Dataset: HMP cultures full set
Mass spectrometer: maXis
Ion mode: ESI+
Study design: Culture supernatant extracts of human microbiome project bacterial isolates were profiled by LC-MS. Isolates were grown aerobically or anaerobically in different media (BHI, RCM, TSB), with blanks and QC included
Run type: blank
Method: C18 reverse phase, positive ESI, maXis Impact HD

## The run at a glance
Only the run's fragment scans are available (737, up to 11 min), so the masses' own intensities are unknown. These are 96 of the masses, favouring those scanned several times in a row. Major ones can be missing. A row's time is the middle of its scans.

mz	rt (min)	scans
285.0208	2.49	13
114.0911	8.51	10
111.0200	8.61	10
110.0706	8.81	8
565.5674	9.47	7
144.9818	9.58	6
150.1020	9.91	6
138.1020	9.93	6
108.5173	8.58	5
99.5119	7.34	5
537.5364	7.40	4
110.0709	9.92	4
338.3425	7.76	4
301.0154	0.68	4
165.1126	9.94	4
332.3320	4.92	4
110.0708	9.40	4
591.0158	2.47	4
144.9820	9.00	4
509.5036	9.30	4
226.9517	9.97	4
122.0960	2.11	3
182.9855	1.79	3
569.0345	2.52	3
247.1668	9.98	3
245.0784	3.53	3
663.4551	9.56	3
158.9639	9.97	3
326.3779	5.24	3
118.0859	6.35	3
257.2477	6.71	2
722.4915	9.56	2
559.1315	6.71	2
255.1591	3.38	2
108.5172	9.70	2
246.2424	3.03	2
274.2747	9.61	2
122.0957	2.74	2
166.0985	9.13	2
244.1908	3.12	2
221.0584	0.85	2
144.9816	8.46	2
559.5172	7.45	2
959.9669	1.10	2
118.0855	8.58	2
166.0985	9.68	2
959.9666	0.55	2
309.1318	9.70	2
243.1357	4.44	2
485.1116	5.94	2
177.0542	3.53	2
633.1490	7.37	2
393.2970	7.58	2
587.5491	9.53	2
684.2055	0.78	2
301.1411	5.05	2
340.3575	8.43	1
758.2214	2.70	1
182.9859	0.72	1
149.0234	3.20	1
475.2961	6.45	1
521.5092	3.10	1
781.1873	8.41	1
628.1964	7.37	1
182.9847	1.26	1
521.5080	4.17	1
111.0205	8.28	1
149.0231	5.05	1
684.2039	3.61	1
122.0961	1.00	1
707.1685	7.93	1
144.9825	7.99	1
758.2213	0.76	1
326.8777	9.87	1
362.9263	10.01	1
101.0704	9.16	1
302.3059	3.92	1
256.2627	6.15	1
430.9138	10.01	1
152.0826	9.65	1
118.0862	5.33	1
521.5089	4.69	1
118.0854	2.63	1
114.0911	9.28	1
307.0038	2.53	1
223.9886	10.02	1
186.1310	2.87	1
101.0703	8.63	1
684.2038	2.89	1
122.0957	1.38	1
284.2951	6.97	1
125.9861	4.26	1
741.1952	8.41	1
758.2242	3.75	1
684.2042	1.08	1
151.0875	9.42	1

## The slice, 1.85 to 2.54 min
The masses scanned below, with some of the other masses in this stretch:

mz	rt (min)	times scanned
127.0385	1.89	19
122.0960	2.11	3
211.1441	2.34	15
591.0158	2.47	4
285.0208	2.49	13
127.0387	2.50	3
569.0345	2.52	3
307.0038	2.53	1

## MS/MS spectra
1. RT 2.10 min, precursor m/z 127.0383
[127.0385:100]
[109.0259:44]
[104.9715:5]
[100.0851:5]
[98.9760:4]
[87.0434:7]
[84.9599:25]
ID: Composition C6H7O3+; not identified further. This scan alone may not settle the call.

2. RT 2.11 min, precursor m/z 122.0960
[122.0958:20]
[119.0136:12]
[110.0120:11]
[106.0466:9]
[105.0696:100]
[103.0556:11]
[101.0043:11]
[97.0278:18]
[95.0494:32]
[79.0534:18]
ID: Composition C8H12N+; not identified further. This scan alone may not settle the call. Estimated probability 0.97.
Assigned peaks: 122.0958: precursor; 105.0696: C8H9+; 79.0534: C6H7+

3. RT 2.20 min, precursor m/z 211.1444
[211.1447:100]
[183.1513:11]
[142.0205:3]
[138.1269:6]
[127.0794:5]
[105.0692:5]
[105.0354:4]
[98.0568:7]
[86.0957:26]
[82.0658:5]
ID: Composition C11H19N2O2+; not identified further.

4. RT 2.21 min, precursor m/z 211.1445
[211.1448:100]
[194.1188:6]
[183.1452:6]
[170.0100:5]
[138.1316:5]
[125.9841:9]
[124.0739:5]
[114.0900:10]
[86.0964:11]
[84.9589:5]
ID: Ion C11H19N2O2+, likely [M+H]+ of C11H18N2O2; structure open.

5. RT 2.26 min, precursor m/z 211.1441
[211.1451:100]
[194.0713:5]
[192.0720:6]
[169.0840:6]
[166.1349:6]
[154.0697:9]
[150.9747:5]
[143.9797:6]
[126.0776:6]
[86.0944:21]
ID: Ion C11H19N2O2+, likely [M+H]+ of C11H18N2O2; structure open.

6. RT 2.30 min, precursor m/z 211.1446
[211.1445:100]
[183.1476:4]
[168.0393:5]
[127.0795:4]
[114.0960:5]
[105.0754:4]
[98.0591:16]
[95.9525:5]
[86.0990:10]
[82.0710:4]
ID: Tentatively Cyclo(proline-leucine), CC(C)CC1NC(=O)C2CCCN2C1=O or a related isomer (C11H18N2O2, [M+H]+).

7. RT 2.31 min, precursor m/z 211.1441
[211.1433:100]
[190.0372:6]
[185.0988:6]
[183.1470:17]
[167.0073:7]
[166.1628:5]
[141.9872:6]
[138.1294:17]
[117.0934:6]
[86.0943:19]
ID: Composition C11H19N2O2+; not identified further.

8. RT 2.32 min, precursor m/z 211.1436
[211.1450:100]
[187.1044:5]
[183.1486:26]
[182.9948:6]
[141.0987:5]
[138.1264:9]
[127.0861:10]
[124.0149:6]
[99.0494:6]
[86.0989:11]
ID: Ion C11H19N2O2+, likely [M+H]+ of C11H18N2O2; structure open.

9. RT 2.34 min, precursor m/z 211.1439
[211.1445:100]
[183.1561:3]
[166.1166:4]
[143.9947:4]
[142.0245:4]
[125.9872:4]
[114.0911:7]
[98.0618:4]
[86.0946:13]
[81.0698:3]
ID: Ion C11H19N2O2+, likely [M+H]+ of C11H18N2O2; structure open.

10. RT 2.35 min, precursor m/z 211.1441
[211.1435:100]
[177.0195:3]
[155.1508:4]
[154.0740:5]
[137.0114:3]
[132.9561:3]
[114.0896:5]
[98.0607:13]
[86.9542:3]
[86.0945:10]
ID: Tentatively Cyclo(proline-leucine), CC(C)CC1NC(=O)C2CCCN2C1=O or a related isomer (C11H18N2O2, [M+H]+).

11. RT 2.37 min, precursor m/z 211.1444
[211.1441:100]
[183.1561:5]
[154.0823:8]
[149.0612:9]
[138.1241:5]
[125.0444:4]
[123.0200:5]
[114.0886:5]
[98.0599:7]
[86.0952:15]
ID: Ion formula probably C11H19N2O2+.

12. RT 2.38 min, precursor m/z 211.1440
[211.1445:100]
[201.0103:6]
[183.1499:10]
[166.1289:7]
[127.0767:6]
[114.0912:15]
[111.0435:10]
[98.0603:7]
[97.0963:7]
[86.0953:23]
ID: Ion C11H19N2O2+, likely [M+H]+ of C11H18N2O2; structure open. Estimated probability 0.82. Likely class: Carboxylic acids and derivatives.
Chance of each structure for C11H18N2O2 [M+H]+: Cyclo(proline-leucine), CC(C)CC1NC(=O)C2CCCN2C1=O (0.18); none of these (0.82)
Assigned peaks: 211.1445: precursor; 183.1499: C10H19N2O+; 114.0912: C6H12NO+; 111.0435: C6H7O2+; 98.0603: C5H8NO+; 86.0953: C5H12N+

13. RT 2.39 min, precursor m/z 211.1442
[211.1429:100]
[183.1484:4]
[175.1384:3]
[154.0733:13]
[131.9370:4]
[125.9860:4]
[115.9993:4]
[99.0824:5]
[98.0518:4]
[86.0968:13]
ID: Ion formula probably C11H19N2O2+. Estimated probability 0.72.
Chance of each structure for C11H18N2O2 [M+H]+: Cyclo(proline-leucine), CC(C)CC1NC(=O)C2CCCN2C1=O (0.07); CCCCC1NC(=O)C2CCCN2C1=O (0.05); none of these (0.88)
Assigned peaks: 211.1429: precursor; 183.1484: C10H19N2O+; 154.0733: C7H10N2O2+•; 86.0968: C5H12N+

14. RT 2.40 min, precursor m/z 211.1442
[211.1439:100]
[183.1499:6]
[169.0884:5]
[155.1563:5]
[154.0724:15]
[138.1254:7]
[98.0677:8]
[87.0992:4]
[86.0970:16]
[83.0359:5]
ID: Tentatively Cyclo(proline-leucine), CC(C)CC1NC(=O)C2CCCN2C1=O or a related isomer (C11H18N2O2, [M+H]+).

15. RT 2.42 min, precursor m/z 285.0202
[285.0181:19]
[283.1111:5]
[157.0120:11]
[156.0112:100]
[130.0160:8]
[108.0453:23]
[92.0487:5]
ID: [M+H]+ of C10H9ClN4O2S, probably Sulfachloropyridazine, Nc1ccc(S(=O)(=O)Nc2ccc(Cl)nn2)cc1. Estimated probability 0.77. Likely class: Benzene and substituted derivatives. This scan alone may not settle the call.
Chance of each structure for C10H9ClN4O2S [M+H]+: Sulfachloropyridazine, Nc1ccc(S(=O)(=O)Nc2ccc(Cl)nn2)cc1 (0.77); Sulfaclozine, Nc1ccc(S(=O)(=O)Nc2cncc(Cl)n2)cc1 (0.10); none of these (0.13)
Assigned peaks: 285.0181: precursor; 156.0112: C6H6NO2S+ from *S(=O)(=O)c1ccc(N)cc1; 130.0160: C4H5ClN3+ from *Nc1ccc(Cl)nn1; 92.0487: C6H6N+ from *c1ccc(N)cc1

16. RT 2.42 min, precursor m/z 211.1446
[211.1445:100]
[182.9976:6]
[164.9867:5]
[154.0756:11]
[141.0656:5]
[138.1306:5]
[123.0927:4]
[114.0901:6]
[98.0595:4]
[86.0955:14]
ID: Tentatively Cyclo(proline-leucine), CC(C)CC1NC(=O)C2CCCN2C1=O or a related isomer (C11H18N2O2, [M+H]+).

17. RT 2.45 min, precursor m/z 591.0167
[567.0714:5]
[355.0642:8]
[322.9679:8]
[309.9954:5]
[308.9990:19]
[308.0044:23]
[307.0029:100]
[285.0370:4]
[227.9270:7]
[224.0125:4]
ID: Elutes with scan 15, and together they fit one molecule, C10H9ClN4O2S, as [M+H]+ there and [2M+Na]+ here. The ion is then C20H18Cl2N8NaO4S2+.

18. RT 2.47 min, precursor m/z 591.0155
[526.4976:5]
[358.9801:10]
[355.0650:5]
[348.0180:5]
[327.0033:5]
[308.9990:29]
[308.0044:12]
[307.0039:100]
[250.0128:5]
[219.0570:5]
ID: Comes out with scan 15, and together they fit one molecule, C10H9ClN4O2S, as [M+H]+ there and [2M+Na]+ here. So this ion is probably C20H18Cl2N8NaO4S2+.

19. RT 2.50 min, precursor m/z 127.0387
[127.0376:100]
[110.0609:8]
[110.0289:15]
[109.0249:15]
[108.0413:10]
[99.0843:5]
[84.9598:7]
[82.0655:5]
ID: Ion formula probably C6H7O3+. This scan alone may not settle the call.

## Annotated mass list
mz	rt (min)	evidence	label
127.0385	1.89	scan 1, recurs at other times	probably C6H7O3+ (perhaps background, or a peak's tail)
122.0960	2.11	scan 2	probably C8H12N+
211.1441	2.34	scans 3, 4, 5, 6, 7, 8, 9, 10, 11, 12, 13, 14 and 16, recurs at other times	tentatively Cyclo(proline-leucine) or an isomer, C11H18N2O2 [M+H]+ (perhaps background, or a peak's tail)
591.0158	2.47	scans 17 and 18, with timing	probably [2M+Na]+ of the molecule that gives 285.0208 (likely Sulfachloropyridazine), often an added standard
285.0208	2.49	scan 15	likely Sulfachloropyridazine, C10H9ClN4O2S [M+H]+, often an added standard
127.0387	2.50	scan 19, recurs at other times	tentatively C6H7O3+ (perhaps background, or a peak's tail)
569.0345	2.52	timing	probably [2M+H]+ of the molecule that gives 285.0208 (likely Sulfachloropyridazine), often an added standard
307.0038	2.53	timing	probably [M+Na]+ of the molecule that gives 285.0208 (likely Sulfachloropyridazine), often an added standard

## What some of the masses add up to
- At 2.49 min, 4 masses probably come from one molecule, likely Sulfachloropyridazine (C10H9ClN4O2S), often an added standard: 285.0208 [M+H]+, 307.0038 [M+Na]+, 569.0345 [2M+H]+ and 591.0158 [2M+Na]+.